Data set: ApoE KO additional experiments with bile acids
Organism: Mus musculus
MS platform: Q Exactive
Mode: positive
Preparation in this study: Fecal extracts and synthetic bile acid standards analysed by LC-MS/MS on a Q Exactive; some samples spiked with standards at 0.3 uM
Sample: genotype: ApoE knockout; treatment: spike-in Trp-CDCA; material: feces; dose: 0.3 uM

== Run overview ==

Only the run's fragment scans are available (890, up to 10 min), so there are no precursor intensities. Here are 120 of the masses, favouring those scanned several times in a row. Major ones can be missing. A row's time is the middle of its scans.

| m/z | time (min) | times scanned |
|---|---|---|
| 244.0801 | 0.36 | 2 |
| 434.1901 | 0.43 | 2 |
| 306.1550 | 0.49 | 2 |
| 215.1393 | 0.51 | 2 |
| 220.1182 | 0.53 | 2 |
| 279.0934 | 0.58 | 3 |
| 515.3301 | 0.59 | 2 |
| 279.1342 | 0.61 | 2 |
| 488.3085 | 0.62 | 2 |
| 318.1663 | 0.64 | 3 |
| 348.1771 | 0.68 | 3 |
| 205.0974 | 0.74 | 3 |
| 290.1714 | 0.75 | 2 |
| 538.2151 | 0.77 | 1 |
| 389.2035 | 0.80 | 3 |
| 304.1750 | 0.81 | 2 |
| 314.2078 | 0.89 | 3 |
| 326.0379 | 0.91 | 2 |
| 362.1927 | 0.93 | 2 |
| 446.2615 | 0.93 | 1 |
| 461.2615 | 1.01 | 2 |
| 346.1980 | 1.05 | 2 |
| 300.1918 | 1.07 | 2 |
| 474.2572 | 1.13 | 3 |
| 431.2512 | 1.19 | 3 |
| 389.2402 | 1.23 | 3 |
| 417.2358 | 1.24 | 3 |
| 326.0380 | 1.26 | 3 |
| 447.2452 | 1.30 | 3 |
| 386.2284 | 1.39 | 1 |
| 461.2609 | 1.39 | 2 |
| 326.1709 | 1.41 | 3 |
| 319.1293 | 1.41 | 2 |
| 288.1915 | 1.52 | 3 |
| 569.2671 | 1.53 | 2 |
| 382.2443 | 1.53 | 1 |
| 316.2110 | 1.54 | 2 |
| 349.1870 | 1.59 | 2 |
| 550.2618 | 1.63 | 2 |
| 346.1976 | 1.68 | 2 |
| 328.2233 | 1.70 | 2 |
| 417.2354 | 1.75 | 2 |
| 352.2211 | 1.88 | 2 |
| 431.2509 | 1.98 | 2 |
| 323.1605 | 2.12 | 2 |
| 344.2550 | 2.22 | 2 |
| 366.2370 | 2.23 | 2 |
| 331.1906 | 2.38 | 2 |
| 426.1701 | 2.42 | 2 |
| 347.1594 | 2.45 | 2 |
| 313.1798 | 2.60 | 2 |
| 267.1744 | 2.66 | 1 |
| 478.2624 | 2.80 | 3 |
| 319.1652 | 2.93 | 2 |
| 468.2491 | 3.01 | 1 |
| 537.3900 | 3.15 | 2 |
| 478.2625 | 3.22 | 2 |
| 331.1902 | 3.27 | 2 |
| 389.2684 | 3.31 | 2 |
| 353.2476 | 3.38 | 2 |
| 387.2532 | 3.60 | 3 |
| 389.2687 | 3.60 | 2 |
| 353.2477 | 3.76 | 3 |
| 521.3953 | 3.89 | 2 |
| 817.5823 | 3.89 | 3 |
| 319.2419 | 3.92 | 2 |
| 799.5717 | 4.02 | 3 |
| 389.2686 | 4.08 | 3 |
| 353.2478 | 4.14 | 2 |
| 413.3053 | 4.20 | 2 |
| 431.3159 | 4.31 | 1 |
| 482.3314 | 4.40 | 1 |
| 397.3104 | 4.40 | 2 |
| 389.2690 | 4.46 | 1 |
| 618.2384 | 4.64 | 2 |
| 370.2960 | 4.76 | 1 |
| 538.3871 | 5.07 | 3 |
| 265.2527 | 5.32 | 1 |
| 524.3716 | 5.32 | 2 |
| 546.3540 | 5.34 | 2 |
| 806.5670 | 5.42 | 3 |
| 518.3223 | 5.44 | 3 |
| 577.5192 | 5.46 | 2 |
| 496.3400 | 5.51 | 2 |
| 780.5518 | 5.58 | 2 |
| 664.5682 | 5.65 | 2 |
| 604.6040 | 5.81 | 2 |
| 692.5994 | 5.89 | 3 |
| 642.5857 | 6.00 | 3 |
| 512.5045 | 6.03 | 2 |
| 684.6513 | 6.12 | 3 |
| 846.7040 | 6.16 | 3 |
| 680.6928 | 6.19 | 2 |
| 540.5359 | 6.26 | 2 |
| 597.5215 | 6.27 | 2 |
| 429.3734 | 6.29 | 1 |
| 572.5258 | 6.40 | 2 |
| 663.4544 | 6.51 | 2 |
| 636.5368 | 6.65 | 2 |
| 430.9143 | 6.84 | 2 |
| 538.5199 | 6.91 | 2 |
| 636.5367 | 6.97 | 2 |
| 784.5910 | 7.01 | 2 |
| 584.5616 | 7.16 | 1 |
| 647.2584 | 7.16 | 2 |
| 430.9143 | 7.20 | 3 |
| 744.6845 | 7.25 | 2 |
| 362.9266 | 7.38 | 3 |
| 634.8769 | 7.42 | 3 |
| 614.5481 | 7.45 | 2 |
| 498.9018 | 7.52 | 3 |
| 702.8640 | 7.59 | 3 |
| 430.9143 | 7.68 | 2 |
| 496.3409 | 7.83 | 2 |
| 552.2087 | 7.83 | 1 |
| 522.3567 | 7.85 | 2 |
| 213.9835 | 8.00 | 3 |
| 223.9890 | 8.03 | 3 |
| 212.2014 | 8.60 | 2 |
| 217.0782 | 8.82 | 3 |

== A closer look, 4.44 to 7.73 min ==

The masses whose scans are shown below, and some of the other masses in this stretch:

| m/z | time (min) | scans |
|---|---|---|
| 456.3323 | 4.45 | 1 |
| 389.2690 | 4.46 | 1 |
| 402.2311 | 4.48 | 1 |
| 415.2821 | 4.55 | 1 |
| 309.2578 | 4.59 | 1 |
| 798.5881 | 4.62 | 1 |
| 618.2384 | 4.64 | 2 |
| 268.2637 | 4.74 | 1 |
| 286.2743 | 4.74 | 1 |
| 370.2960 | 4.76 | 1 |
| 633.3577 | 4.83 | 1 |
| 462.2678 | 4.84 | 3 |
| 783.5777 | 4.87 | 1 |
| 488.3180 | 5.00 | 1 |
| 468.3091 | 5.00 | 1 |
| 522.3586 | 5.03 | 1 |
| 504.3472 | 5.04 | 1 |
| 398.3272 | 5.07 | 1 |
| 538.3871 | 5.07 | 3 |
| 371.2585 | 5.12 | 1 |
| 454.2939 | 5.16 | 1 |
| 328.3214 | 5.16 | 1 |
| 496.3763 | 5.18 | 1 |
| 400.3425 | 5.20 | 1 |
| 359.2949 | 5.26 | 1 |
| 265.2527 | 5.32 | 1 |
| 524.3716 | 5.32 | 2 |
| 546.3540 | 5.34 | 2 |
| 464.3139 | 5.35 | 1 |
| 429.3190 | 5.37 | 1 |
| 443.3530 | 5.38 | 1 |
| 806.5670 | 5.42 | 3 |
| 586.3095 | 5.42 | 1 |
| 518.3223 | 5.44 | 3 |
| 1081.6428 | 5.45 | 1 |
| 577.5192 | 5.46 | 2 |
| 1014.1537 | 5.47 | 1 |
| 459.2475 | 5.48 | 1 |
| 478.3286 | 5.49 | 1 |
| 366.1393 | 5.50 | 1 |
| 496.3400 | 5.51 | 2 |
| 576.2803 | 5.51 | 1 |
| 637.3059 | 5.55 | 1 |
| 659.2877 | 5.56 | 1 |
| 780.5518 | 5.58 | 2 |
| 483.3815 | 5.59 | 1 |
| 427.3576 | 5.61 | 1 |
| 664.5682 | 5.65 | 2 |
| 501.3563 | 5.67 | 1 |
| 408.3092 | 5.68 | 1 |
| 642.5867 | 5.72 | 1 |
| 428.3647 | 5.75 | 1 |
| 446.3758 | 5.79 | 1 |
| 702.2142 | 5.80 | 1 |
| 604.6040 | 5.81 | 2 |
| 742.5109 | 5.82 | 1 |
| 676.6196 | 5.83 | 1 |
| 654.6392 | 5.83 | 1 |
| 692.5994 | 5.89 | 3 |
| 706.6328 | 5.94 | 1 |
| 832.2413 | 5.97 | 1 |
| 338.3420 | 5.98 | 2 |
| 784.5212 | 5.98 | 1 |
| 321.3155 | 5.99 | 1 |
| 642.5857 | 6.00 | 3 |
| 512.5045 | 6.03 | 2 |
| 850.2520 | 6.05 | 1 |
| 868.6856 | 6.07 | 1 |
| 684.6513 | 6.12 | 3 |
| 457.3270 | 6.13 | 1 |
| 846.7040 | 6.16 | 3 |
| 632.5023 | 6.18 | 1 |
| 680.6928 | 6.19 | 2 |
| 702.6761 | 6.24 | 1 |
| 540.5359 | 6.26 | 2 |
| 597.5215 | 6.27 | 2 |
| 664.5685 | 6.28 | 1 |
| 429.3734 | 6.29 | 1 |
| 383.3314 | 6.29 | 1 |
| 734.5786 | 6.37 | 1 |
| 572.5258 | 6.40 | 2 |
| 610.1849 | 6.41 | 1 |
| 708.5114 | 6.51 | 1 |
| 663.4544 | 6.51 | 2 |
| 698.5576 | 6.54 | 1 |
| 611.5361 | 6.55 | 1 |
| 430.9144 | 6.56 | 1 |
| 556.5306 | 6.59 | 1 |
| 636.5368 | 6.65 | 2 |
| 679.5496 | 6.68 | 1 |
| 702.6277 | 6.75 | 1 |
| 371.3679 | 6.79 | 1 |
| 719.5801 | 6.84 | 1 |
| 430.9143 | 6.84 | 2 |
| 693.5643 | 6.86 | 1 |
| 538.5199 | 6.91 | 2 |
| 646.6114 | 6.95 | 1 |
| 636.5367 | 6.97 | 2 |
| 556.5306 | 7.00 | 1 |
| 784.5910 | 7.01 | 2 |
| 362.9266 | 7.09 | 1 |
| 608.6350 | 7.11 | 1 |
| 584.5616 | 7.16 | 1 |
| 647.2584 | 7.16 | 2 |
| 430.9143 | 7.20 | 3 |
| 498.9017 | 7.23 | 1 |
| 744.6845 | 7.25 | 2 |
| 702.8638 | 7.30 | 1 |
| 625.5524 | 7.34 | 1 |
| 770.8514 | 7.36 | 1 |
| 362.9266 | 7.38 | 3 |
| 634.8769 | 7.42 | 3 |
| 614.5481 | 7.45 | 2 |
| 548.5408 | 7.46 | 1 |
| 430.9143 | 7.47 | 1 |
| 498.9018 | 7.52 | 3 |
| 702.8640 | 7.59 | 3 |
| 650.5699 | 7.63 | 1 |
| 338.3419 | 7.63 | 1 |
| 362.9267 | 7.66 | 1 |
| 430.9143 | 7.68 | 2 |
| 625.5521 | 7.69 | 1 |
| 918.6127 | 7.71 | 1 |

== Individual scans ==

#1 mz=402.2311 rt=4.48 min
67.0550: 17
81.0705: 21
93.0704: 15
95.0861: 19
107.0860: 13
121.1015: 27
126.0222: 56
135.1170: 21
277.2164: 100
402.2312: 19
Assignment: A weak lead: FA 18:3;O amide of taurine, C20H35NO5S, [M+H]+. (p = 0.62)

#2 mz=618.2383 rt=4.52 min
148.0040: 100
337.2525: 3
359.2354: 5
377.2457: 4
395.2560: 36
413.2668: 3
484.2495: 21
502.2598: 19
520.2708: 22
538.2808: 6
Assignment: [M+Na]+ of C26H45NO10S2; a weak lead is 3-Sulfocholyltaurine, CC(CCC(=O)NCCS(=O)(=O)O)C1CCC2C3C(O)CC4CC(OS(=O)(=O)O)CCC4(C)C3CC(O)C12C or something close to it. (p = 0.52). Class: Steroids and steroid derivatives.
Chance of each structure for C26H45NO10S2 [M+Na]+: 3-Sulfocholyltaurine, CC(CCC(=O)NCCS(=O)(=O)O)C1CCC2C3C(O)CC4CC(OS(=O)(=O)O)CCC4(C)C3CC(O)C12C 0.14 | CC(CCC(=O)NCCS(=O)(=O)O)C1CCC2C3C(OS(=O)(=O)O)CC4CC(O)CCC4(C)C3CC(O)C12C 0.09 | CC(CCC(=O)NCCS(=O)(=O)O)C1CCC2C3C(OS(=O)(=O)O)C(O)C4CC(O)CCC4(C)C3CCC12C 0.07 | other 0.70

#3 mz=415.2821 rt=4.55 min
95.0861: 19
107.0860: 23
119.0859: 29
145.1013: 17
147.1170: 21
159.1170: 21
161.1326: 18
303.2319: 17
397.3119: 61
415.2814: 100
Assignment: Ion formula C24H40NaO4+; adduct and structure open. (p = 1.00) Class: Steroids and steroid derivatives.

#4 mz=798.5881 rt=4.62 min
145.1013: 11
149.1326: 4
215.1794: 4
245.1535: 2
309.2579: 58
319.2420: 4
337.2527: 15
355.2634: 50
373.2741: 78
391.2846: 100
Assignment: Likely 12-Ketolithocholic acid, CC(CCC(=O)O)C1CCC2C3CCC4CC(O)CCC4(C)C3CC(=O)C12C or a close isomer (C24H38O4, [2M+NH4]+). (p = 0.78) Class: Steroids and steroid derivatives. Another ion of the same compound would help confirm this.

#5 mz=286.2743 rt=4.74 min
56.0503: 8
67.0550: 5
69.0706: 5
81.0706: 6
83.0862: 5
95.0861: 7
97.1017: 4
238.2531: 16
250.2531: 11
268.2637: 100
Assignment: Mass differences fit H2O to 268.2637, 2 H2O to 250.2531. C17H36NO2+; most likely C17H35NO2 as [M+H]+. No structure assigned. (p = 0.98) Class: Organooxygen compounds.

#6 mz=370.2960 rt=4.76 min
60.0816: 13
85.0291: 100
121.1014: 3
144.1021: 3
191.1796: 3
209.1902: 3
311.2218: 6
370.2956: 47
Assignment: C21H40NO4+; most likely C21H40NO4 as [M]+. No structure assigned. (p = 0.89) Class: Fatty Acyls.

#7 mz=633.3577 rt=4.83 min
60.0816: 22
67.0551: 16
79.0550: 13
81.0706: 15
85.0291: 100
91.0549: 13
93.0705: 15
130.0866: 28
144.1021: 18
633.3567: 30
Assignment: Fragments with one fitting formula: 144.1021 C7H14NO2+, 130.0866 C6H12NO2+, 93.0705 C7H9+, 85.0291 C4H5O2+, 81.0706 C6H9+. Often a marker: 85.0291 (the acylcarnitine marker); isomers are possible. Candidate ion formulas, none certain: C34H53N2O7S+ 0.23.

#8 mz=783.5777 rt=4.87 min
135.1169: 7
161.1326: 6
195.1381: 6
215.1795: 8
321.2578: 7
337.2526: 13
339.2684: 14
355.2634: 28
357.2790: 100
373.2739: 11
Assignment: Best ion formula, uncertain: C48H79O8+. (p = 0.58).
Chance of each structure for C48H78O8 [M+H]+: CC(CCC(=O)O)C1CCC2C3C(O)CC4CC(OC(=O)CCC(C)C5CCC6C7C(O)CC8CC(O)CCC8(C)C7CC(O)C56C)CCC4(C)C3CCC12C 0.08 | CC(CCC(=O)OC1CCC2(C)C(C1)CC(O)C1C2CC(O)C2(C)C(C(C)CCC(=O)O)CCC12)C1CCC2C3CCC4CC(O)CCC4(C)C3CC(O)C12C 0.03 | other 0.89

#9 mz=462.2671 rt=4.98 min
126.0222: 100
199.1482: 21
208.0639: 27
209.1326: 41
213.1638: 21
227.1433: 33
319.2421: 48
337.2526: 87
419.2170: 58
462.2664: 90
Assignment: Best ion formula, uncertain: C26H40NO4S+. (p = 0.64)

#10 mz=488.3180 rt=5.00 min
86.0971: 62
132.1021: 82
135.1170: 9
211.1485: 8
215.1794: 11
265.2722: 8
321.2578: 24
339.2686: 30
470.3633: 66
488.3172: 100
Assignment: Fragments with one fitting formula: 135.1170 C10H15+, 132.1021 C6H14NO2+, 86.0971 C5H12N+. Often a marker: 86.0971 (leucine or isoleucine immonium); isomers are possible.

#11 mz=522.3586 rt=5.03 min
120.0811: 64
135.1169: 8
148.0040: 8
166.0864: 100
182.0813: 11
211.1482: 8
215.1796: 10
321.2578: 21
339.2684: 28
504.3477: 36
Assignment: Mass differences fit H2O to 504.3477. C33H48NO4+; most likely C33H49NO5 as [M+H-H2O]+. No structure assigned. (p = 0.95). Class: Steroids and steroid derivatives.
Chance of each structure: Phe-DCA, CC(CCC(=O)NC(Cc1ccccc1)C(=O)O)C1CCC2C3CCC4CC(O)CCC4(C)C3CC(O)C12C as [M+H-H2O]+ 0.10 | CC(CCC(=O)NC(Cc1ccccc1)C(=O)O)C1CCC2C3CC=C4CC(O)CCC4(C)C3CCC12C as [M+H]+ 0.09 | Phenylalanine conjugated chenodeoxycholic acid, CC(CCC(=O)NC(Cc1ccccc1)C(=O)O)C1CCC2C3C(O)CC4CC(O)CCC4(C)C3CCC12C as [M+H-H2O]+ 0.05 | other 0.76

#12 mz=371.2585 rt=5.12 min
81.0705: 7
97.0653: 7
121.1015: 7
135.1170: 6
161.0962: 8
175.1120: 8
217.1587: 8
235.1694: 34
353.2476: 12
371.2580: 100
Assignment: Mass differences fit H2O to 353.2476. [M+H]+ of C24H34O3, probably 3-oxochola-4,6-dien-24-oate, CC(CCC(=O)O)C1CCC2C3C=CC4=CC(=O)CCC4(C)C3CCC12C. (p = 0.86). Class: Steroids and steroid derivatives.
Chance of each structure for C24H34O3 [M+H]+: 3-oxochola-4,6-dien-24-oate, CC(CCC(=O)O)C1CCC2C3C=CC4=CC(=O)CCC4(C)C3CCC12C 0.86 | C=CCC1CC2=CC(=O)CCC2(C)C2CCC3(C)C(CC(=O)O)CCC3C12 0.03 | other 0.11

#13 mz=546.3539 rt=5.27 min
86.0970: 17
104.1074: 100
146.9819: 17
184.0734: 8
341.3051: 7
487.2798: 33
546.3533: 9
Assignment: Mass differences fit C3H9N to 487.2798. C26H54NNaO7P+; most likely C26H54NO7P as [M+Na]+. No structure assigned. (p = 0.99) Class: Glycerophospholipids.

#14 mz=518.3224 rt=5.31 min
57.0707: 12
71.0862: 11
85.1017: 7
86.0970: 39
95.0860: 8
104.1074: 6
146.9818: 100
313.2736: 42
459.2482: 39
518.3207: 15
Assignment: Mass differences fit C3H9N to 459.2482. Probably LPC 16:0, C24H50NO7P, as [M+Na]+. (p = 0.73)

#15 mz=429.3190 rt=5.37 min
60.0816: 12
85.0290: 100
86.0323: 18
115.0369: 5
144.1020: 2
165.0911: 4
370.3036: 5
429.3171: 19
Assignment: Fragments with one fitting formula: 85.0290 C4H5O2+. Often a marker: 85.0290 (the acylcarnitine marker); isomers are possible.

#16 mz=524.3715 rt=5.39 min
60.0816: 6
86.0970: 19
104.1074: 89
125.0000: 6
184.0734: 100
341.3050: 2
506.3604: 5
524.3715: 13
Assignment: Comes out with scan 13, and the two masses fit one molecule, C26H54NO7P, as [M+Na]+ there and [M+H]+ here. Level 3: LPC 18:0 | C26H54NO7P | [M+H]+.

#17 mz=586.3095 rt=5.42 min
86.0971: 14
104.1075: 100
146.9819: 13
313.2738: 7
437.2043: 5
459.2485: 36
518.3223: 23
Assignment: Fragments with one fitting formula: 104.1075 C5H14NO+, 86.0971 C5H12N+. Often a marker: 104.1075 (choline); isomers are possible.

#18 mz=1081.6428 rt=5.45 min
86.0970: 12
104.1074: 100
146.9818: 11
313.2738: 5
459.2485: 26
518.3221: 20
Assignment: Fragments with one fitting formula: 104.1074 C5H14NO+, 86.0970 C5H12N+. Often a marker: 104.1074 (choline); isomers are possible.

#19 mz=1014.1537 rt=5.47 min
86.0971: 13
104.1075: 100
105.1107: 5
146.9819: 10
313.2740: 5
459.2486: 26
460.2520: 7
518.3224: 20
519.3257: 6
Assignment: Fragments with one fitting formula: 104.1075 C5H14NO+, 86.0971 C5H12N+. Often a marker: 104.1075 (choline); isomers are possible.

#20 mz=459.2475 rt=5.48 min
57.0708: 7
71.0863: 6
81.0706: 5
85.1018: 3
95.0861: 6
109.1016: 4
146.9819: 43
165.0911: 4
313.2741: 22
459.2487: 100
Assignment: Best ion formula, uncertain: C21H41NaO7P+. (p = 0.59). Class: Glycerophospholipids.
Chance of each structure for C21H41O7P [M+Na]+: CCCCCCCCCCCCCCCC(=O)OCC(O)COP1(=O)OCCO1 (in silico) 0.12 | other 0.88

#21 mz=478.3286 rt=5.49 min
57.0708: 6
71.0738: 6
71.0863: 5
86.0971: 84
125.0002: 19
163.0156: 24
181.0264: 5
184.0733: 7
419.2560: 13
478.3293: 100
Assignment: Mass differences fit C3H9N to 419.2560. A weak lead: LPC 16:0, C24H50NO7P, [M+H-H2O]+. (p = 0.54)

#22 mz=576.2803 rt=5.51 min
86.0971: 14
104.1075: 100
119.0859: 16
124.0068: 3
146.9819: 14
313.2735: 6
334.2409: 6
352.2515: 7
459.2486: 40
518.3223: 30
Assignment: Fragments with one fitting formula: 119.0859 C9H11+, 104.1075 C5H14NO+, 86.0971 C5H12N+. Often a marker: 104.1075 (choline); isomers are possible.

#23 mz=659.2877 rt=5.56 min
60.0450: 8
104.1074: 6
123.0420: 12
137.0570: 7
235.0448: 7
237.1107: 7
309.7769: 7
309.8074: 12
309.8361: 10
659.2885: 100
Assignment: Best ion formula, uncertain: C33H50NaO8P2+. Another ion of the same compound would help confirm this.

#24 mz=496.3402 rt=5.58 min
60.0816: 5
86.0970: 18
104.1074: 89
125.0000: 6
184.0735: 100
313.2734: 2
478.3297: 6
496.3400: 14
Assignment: This mass peaks at the same time as that of scan 14, and the two masses fit one molecule, C24H50NO7P, as [M+Na]+ there and [M+H]+ here. [M+H]+ of LPC 16:0, C24H50NO7P (rule-based lipid annotation).

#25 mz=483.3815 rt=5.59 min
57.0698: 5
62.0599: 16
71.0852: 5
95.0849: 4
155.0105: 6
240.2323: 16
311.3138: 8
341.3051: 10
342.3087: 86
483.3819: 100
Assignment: Fragments with one fitting formula: 71.0852 C5H11+, 62.0599 C2H8NO+, 57.0698 C4H9+.

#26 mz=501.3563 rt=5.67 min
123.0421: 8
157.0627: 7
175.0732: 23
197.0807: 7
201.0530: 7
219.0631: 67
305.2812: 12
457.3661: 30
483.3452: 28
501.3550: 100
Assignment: Mass differences fit H2O to 483.3452, CO2 to 457.3661. C29H50NaO5+; most likely C29H50O5 as [M+Na]+. No structure assigned. (p = 0.80)

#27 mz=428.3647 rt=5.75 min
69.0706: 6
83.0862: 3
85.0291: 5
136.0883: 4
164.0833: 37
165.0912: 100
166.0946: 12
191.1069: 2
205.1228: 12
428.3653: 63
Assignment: Fragments with one fitting formula: 69.0706 C5H9+. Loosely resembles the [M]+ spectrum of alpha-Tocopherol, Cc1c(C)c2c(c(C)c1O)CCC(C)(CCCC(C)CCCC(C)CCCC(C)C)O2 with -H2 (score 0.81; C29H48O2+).

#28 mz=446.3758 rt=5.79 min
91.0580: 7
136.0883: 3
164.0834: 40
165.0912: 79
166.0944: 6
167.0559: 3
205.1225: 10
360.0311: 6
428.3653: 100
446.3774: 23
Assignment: Mass differences fit H2O to 428.3653. Candidate ion formulas, none certain: C25H53NO3P+ 0.31; C27H48N3O2+ 0.20.

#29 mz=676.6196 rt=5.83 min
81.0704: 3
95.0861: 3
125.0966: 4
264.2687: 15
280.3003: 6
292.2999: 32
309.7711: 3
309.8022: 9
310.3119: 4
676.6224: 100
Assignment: A weak lead: Cer 41:0;O3, C41H83NO4, [M+Na]+. Another ion of the same compound would help confirm this. (p = 0.52)

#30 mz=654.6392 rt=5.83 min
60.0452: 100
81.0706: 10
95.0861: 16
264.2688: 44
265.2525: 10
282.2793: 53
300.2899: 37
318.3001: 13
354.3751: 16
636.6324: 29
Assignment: Appears at about the same time as scan 29, and together they fit one molecule, C41H83NO4, as [M+Na]+ there and [M+H]+ here. A weak lead: Cer 41:0;O3, C41H83NO4, [M+H]+. (p = 0.57)

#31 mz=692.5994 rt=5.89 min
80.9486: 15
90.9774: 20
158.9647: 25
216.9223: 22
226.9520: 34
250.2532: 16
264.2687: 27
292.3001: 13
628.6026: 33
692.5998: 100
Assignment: Reads as inorganic or metal-containing ion. (p = 0.80)

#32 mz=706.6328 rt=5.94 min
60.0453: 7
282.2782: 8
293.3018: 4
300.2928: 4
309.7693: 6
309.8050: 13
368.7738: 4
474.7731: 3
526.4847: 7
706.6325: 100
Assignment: Ion formula C42H85NNaO5+; adduct and structure open. Another ion of the same compound would help confirm this.

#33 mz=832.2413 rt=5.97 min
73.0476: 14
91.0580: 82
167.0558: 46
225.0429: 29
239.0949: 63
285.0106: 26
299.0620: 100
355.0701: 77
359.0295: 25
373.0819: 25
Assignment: Reads as siloxane background ion. (p = 0.95)

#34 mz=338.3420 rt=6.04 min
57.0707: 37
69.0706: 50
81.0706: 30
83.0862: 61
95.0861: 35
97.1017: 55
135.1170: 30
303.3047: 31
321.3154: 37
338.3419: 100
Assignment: Mass differences fit NH3 to 321.3154, H2O + NH3 to 303.3047. C22H44NO+; most likely C22H43NO as [M+H]+. No structure assigned. (p = 0.96) Class: Fatty Acyls.

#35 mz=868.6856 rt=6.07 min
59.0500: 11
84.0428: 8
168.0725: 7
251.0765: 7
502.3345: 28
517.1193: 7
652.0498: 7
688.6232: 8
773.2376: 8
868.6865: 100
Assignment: Mass differences fit C6H12O6 to 688.6232. Probably HexCer 42:0;O4, C48H95NO10, as [M+Na]+. Another ion of the same compound would help confirm this. (p = 0.90)

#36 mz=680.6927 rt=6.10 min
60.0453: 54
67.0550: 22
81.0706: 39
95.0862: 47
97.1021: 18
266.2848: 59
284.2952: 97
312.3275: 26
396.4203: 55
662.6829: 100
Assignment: Mass differences fit H2O to 662.6829. A weak lead: Cer 44:0;O2, C44H89NO3, [M+H]+. (p = 0.57)

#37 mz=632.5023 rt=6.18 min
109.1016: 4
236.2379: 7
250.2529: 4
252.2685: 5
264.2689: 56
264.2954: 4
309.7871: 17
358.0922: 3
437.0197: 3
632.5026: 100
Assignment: [M+H]+ of C35H70NO6P; a weak lead is CCCCCCCCCCCCCC=CC(O)C(COP(=O)(O)OC)NC(=O)CCCCCCCCCCCCCCC or something close to it. (p = 0.53)

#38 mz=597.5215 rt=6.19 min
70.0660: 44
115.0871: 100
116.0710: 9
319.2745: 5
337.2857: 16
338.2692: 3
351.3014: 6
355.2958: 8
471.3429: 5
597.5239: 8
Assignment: C35H69N2O5+; most likely C35H68N2O5 as [M+H]+. No structure assigned. (p = 0.99). Class: Carboxylic acids and derivatives.
Chance of each structure for C35H68N2O5 [M+H]+: CCCCCCCCCCCCC(CC(=O)NC(CCCN)C(=O)O)OC(=O)CCCCCCCCCCCC(C)C (in silico) 0.10 | CC(C)CCCCCCCCCCCC(=O)OC(CCCCCCCCCC(C)C)CC(=O)NC(CCCN)C(=O)O (in silico) 0.05 | CCCCCCCCCCCCCCC(=O)OC(CCCCCCC)CCCCCCC(=O)NC(CCCN)C(=O)O 0.03 | 5-amino-2-(9-undecanoyloxynonadecanoylamino)pentanoic acid, CCCCCCCCCCC(=O)OC(CCCCCCCCCC)CCCCCCCC(=O)NC(CCCN)C(=O)O 0.03 | other 0.79

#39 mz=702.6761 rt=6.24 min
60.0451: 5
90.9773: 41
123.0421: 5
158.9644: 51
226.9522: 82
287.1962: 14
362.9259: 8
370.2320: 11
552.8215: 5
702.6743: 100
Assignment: Elutes with scan 36, and the two masses fit one molecule, C44H89NO3, as [M+H]+ there and [M+Na]+ here. The ion is then C44H89NNaO3+.

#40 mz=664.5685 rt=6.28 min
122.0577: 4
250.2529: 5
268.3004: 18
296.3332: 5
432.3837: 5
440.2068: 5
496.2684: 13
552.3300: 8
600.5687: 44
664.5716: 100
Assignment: Best ion formula, uncertain: C39H79NNaO3S+. Another ion of the same compound would help confirm this. (p = 0.61)

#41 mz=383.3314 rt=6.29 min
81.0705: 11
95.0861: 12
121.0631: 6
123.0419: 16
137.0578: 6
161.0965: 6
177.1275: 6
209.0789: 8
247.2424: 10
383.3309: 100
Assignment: Ion formula C27H43O+; adduct and structure open. (p = 0.95).
Chance of each structure: Cholest-4,6-Dien-3-One, CC(C)CCCC(C)C1CCC2C3C=CC4=CC(=O)CCC4(C)C3CCC12C as [M+H]+ 0.16 | CC(C)CCCC(C)C1CCC2C3C=CC4=CC(O)=CCC4(C)C3CCC12C as [M+H]+ 0.05 | alfacalcidol, C=C1C(=CC=C2CCCC3(C)C2CCC3C(C)CCCC(C)C)CC(O)CC1O as [M+H-H2O]+ 0.04 | CC(C)CCCC(C)C1CCC2C3=CC=C4CC(=O)CCC4(C)C3CCC21C as [M+H]+ 0.04 | other 0.71

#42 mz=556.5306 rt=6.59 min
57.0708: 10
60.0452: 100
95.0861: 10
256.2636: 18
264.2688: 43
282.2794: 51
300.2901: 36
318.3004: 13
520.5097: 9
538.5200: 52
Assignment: Mass differences fit H2O to 538.5200. Probably Cer 34:0;O3, C34H69NO4, as [M+H]+. (p = 0.70)

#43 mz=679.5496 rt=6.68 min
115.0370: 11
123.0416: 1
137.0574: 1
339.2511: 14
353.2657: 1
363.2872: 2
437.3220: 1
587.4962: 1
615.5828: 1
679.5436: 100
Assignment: Candidate ion formulas, none certain: C39H76NaO7+ 0.40.

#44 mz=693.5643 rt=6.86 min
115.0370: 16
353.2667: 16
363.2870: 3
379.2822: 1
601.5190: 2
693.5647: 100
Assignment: Best ion formula, uncertain: C40H78NaO7+. (p = 0.51)

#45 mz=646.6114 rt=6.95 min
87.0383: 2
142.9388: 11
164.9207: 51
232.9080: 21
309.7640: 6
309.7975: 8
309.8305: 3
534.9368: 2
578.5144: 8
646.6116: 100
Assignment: Reads as inorganic or metal-containing ion. (p = 0.80)

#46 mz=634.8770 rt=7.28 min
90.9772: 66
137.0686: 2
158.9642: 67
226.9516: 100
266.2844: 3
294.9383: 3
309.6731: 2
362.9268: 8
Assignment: Reads as salt cluster ion. (p = 0.80)

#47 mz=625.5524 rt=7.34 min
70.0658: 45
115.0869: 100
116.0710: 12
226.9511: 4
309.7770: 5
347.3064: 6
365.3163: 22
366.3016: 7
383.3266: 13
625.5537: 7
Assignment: C37H73N2O5+; most likely C37H72N2O5 as [M+H]+. No structure assigned. (p = 0.97). Class: Carboxylic acids and derivatives.
Chance of each structure for C37H72N2O5 [M+H]+: Ornithine-containing lipid, CC(C)CCCCCCCCCCCC(=O)OC(CCCCCCCCCCCC(C)C)CC(=O)NC(CCCN)C(=O)O 0.19 | CCCCCCCCCCCCCCC(CC(=O)NC(CCCN)C(=O)O)OC(=O)CCCCCCCCCCCC(C)C (in silico) 0.05 | other 0.76

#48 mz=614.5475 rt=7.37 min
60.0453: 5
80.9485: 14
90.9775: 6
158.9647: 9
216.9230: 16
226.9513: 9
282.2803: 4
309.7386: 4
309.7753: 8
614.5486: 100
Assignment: Reads as inorganic or metal-containing ion. (p = 0.80)

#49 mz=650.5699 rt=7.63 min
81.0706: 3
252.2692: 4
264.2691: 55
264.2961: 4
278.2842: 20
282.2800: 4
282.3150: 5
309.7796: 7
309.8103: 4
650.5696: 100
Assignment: A weak lead: Cer 38:0;O4, C38H77NO5, [M+Na]+. Another ion of the same compound would help confirm this. (p = 0.55)

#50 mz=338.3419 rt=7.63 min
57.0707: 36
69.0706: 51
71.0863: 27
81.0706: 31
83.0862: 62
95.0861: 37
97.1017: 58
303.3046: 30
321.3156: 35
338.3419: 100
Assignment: Mass differences fit NH3 to 321.3156, H2O + NH3 to 303.3046. C22H44NO+; most likely C22H43NO as [M+H]+. No structure assigned. (p = 0.96) Class: Fatty Acyls.

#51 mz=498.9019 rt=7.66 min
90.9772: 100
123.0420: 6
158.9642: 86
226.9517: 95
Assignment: Reads as salt cluster ion. (p = 0.64)

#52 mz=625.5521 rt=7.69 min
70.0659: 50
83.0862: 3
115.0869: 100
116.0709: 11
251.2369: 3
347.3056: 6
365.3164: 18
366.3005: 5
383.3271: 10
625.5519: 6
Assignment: C37H73N2O5+; most likely C37H72N2O5 as [M+H]+. No structure assigned. (p = 0.99). Class: Carboxylic acids and derivatives.
Chance of each structure for C37H72N2O5 [M+H]+: Ornithine-containing lipid, CC(C)CCCCCCCCCCCC(=O)OC(CCCCCCCCCCCC(C)C)CC(=O)NC(CCCN)C(=O)O 0.19 | CCCCCCCCCCCCCCC(CC(=O)NC(CCCN)C(=O)O)OC(=O)CCCCCCCCCCCC(C)C (in silico) 0.05 | other 0.76

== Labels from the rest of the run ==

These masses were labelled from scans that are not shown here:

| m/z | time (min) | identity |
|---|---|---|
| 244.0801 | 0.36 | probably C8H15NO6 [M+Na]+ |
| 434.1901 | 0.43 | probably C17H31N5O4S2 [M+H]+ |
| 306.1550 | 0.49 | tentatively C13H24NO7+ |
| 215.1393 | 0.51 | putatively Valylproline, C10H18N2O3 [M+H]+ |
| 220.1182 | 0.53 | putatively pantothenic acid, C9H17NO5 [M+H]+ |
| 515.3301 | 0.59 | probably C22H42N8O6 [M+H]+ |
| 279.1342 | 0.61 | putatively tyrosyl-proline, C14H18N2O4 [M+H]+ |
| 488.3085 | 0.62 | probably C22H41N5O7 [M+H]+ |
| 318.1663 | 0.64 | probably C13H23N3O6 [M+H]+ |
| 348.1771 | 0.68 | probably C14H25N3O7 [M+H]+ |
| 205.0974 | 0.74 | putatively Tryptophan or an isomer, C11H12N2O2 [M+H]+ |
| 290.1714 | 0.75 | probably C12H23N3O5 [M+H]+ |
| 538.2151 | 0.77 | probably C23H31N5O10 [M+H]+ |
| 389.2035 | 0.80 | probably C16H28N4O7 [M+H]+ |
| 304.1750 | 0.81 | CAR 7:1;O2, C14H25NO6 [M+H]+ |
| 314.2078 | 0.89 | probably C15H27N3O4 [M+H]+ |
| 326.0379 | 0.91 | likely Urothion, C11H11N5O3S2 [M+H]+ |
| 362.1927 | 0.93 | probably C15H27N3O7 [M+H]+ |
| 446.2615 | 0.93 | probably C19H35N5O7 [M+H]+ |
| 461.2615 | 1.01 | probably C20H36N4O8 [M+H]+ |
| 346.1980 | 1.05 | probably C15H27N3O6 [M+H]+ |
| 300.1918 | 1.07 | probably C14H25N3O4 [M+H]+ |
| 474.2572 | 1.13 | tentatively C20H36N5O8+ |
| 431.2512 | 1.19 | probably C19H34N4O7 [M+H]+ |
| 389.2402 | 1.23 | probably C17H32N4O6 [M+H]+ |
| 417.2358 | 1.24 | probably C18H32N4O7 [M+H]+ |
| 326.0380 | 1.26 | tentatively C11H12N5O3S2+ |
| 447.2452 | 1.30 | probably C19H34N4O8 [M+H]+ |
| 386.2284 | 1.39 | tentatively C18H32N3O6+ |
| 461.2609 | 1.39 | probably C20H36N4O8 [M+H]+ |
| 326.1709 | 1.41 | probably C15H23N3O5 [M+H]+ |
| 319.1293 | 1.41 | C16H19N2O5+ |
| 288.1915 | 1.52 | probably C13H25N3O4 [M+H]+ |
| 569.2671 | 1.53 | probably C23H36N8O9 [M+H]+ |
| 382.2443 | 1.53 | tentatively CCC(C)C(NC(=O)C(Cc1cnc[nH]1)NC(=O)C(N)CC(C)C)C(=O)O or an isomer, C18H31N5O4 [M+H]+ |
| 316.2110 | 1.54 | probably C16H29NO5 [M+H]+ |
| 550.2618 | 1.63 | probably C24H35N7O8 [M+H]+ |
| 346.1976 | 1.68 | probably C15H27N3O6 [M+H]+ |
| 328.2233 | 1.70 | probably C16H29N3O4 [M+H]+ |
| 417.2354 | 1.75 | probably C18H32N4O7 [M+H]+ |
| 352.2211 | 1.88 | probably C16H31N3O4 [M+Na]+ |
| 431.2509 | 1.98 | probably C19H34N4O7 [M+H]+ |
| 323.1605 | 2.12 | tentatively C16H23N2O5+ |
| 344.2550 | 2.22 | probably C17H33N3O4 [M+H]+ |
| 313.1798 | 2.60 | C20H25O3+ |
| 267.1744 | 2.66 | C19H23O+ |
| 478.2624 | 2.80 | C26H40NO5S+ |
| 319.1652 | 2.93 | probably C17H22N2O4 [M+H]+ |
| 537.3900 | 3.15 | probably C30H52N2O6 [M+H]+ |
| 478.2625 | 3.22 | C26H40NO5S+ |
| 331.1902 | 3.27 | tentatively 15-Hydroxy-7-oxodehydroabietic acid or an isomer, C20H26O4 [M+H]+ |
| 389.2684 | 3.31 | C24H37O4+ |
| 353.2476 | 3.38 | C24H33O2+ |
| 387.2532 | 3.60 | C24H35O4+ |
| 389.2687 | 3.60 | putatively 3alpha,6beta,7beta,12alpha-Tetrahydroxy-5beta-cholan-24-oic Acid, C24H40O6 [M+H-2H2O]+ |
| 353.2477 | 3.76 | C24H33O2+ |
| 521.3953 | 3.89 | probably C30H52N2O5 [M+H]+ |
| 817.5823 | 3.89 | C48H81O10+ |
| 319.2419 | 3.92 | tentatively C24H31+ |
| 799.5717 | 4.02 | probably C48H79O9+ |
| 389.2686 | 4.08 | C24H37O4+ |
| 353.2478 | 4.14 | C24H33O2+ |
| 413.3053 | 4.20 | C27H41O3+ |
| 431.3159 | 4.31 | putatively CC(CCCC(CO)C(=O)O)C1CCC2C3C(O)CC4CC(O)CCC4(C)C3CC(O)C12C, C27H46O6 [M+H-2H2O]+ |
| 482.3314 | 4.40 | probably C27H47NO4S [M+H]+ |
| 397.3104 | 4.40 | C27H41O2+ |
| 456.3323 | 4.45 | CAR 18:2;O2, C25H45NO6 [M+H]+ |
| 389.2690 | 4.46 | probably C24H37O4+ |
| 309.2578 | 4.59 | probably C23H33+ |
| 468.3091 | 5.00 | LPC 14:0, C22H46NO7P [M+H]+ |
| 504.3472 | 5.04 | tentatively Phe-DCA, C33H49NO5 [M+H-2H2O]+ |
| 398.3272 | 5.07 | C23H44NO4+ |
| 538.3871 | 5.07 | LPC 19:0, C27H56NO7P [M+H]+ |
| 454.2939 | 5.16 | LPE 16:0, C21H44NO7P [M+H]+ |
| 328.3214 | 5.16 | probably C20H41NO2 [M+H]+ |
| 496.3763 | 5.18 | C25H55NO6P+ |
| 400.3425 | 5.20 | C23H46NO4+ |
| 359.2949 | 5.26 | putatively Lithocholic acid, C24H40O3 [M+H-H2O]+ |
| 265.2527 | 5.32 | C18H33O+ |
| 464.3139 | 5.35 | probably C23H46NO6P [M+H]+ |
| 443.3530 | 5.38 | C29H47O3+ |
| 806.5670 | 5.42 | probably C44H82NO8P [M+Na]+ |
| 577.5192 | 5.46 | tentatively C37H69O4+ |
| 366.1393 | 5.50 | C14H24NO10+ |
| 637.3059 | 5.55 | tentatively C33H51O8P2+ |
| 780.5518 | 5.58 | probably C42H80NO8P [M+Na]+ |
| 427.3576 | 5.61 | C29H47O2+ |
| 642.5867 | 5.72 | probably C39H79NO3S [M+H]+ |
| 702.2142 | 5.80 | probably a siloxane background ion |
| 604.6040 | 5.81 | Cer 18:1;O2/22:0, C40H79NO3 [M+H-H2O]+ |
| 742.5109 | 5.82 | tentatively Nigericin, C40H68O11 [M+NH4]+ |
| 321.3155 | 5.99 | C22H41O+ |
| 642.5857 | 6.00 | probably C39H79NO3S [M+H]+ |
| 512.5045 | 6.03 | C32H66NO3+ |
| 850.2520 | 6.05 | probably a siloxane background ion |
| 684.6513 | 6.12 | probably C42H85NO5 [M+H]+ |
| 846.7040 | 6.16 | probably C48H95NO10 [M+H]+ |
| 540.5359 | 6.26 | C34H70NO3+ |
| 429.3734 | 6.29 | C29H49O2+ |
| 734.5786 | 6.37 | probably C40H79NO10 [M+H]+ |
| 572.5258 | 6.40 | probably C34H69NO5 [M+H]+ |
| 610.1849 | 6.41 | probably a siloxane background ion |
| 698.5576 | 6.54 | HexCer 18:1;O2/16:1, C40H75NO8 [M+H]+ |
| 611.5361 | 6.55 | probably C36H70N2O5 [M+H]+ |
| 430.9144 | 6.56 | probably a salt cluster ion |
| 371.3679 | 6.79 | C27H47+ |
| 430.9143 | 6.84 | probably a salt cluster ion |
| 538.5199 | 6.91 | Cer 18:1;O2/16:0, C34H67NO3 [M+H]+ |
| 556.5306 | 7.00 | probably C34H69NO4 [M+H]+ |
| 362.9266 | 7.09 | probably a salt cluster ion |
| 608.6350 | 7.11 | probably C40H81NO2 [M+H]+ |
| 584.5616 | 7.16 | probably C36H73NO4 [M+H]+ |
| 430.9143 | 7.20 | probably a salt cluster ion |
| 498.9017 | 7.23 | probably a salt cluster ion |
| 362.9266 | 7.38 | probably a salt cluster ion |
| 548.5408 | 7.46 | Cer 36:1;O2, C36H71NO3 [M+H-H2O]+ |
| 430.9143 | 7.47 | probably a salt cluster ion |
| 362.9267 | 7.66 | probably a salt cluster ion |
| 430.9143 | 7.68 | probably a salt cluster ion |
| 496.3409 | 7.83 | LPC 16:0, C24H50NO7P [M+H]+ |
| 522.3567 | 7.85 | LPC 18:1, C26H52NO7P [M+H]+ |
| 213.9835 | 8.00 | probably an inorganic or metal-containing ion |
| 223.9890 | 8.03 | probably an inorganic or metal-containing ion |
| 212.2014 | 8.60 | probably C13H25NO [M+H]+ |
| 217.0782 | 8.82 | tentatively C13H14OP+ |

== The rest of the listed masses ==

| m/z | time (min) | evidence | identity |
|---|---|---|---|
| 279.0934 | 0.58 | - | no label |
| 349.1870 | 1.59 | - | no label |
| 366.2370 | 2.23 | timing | probably [M+Na]+ of the molecule that gives 344.2550 (C17H33N3O4) |
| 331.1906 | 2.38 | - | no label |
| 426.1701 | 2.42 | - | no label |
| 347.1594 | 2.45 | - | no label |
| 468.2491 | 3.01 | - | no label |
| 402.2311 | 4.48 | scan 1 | tentatively FA 18:3;O amide of taurine, C20H35NO5S [M+H]+ |
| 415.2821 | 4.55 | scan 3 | C24H40NaO4+ |
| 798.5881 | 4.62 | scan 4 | likely 12-Ketolithocholic acid or an isomer, C24H38O4 [2M+NH4]+ |
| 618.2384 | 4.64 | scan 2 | tentatively 3-Sulfocholyltaurine or an isomer, C26H45NO10S2 [M+Na]+ |
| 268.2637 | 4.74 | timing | probably [M+H-H2O]+ of the molecule that gives 286.2743 (C17H35NO2) |
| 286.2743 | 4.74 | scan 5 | probably C17H35NO2 [M+H]+ |
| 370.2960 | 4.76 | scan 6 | probably C21H40NO4 [M]+ |
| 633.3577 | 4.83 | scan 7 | no label |
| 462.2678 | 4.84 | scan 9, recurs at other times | tentatively C26H40NO4S+ (perhaps background, or a peak's tail) |
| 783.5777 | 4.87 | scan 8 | tentatively C48H79O8+ |
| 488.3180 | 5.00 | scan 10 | no label |
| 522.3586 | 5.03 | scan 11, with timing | probably [M+H-H2O]+ of the molecule that gives 504.3472 (tentatively Phe-DCA) |
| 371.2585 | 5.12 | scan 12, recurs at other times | likely 3-oxochola-4,6-dien-24-oate, C24H34O3 [M+H]+ (perhaps background, or a peak's tail) |
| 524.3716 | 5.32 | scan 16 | LPC 18:0, C26H54NO7P [M+H]+ |
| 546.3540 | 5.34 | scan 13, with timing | probably [M+Na]+ of the molecule that gives 524.3716 (LPC 18:0) |
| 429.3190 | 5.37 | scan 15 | no label |
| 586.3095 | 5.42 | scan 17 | no label |
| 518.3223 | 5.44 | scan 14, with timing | probably [M+Na]+ of the molecule that gives 496.3400 (LPC 16:0) |
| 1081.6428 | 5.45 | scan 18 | no label |
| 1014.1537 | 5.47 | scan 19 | no label |
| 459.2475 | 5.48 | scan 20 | tentatively C21H41NaO7P+ |
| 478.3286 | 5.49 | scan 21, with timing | probably [M+H-H2O]+ of the molecule that gives 496.3400 (LPC 16:0) |
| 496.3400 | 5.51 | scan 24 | LPC 16:0, C24H50NO7P [M+H]+ |
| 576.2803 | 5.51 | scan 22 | no label |
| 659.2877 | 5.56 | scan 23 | tentatively C33H50NaO8P2+ |
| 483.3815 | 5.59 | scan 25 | no label |
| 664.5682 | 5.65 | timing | probably [M+Na]+ of the molecule that gives 642.5867 (C39H79NO3S) |
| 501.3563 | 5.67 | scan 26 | probably C29H50O5 [M+Na]+ |
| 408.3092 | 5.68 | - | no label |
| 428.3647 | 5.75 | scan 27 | no label |
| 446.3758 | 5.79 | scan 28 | no label |
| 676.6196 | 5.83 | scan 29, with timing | probably [M+Na]+ of the molecule that gives 654.6392 (tentatively Cer 41:0;O3) |
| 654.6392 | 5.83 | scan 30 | tentatively Cer 41:0;O3, C41H83NO4 [M+H]+ |
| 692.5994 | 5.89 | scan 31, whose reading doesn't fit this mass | no label |
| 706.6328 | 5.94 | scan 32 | probably C42H85NNaO5+ |
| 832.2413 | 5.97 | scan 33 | probably a siloxane background ion |
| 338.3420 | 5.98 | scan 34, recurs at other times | probably C22H43NO [M+H]+ (perhaps background, or a peak's tail) |
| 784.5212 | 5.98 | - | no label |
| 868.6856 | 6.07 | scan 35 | likely HexCer 42:0;O4, C48H95NO10 [M+Na]+ |
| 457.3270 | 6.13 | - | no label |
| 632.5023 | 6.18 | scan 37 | tentatively CCCCCCCCCCCCCC=CC(O)C(COP(=O)(O)OC)NC(=O)CCCCCCCCCCCCCCC or an isomer, C35H70NO6P [M+H]+ |
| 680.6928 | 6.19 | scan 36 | tentatively Cer 44:0;O2, C44H89NO3 [M+H]+ |
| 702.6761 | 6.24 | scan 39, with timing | probably [M+Na]+ of the molecule that gives 680.6928 (tentatively Cer 44:0;O2) |
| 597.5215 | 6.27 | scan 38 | probably C35H68N2O5 [M+H]+ |
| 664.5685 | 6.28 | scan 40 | tentatively C39H79NNaO3S+ |
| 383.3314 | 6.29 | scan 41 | C27H43O+ |
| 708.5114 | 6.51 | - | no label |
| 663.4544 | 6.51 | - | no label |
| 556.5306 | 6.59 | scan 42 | likely Cer 34:0;O3, C34H69NO4 [M+H]+ |
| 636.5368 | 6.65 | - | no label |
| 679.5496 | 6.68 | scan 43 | no label |
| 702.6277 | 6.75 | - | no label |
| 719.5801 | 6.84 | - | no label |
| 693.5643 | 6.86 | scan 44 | tentatively C40H78NaO7+ |
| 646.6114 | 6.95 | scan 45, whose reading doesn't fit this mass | no label |
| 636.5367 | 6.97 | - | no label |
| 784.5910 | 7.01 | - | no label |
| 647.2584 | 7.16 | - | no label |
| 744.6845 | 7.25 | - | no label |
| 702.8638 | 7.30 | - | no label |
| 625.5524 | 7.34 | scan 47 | probably C37H72N2O5 [M+H]+ |
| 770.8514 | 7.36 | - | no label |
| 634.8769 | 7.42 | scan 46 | probably a salt cluster ion |
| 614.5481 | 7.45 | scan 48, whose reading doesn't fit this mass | no label |
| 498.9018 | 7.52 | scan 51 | probably a salt cluster ion |
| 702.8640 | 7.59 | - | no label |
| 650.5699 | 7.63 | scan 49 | tentatively Cer 38:0;O4, C38H77NO5 [M+Na]+ |
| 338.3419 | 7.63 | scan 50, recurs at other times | probably C22H43NO [M+H]+ (perhaps background, or a peak's tail) |
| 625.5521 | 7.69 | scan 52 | probably C37H72N2O5 [M+H]+ |
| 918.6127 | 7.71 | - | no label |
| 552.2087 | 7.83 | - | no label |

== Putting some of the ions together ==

- At 2.22 min, 2 masses probably come from one molecule, C17H33N3O4: 344.2550 [M+H]+ and 366.2370 [M+Na]+.
- At 4.74 min, 2 masses probably come from one molecule, C17H35NO2: 286.2743 [M+H]+ and 268.2637 [M+H-H2O]+.
- At 5.04 min, 2 masses probably come from one molecule, tentatively Phe-DCA (C33H49NO5): 504.3472 [M+H-2H2O]+ and 522.3586 [M+H-H2O]+.
- At 5.32 min, 2 masses probably come from one molecule, LPC 18:0 (C26H54NO7P): 524.3716 [M+H]+ and 546.3540 [M+Na]+.
- At 5.51 min, 3 masses probably come from one molecule, LPC 16:0 (C24H50NO7P): 496.3400 [M+H]+, 518.3223 [M+Na]+ and 478.3286 [M+H-H2O]+.
- At 5.72 min, 2 masses probably come from one molecule, C39H79NO3S: 642.5867 [M+H]+ and 664.5682 [M+Na]+.
- At 5.83 min, 2 masses probably come from one molecule, tentatively Cer 41:0;O3 (C41H83NO4): 654.6392 [M+H]+ and 676.6196 [M+Na]+.
- At 6.19 min, 2 masses probably come from one molecule, tentatively Cer 44:0;O2 (C44H89NO3): 680.6928 [M+H]+ and 702.6761 [M+Na]+.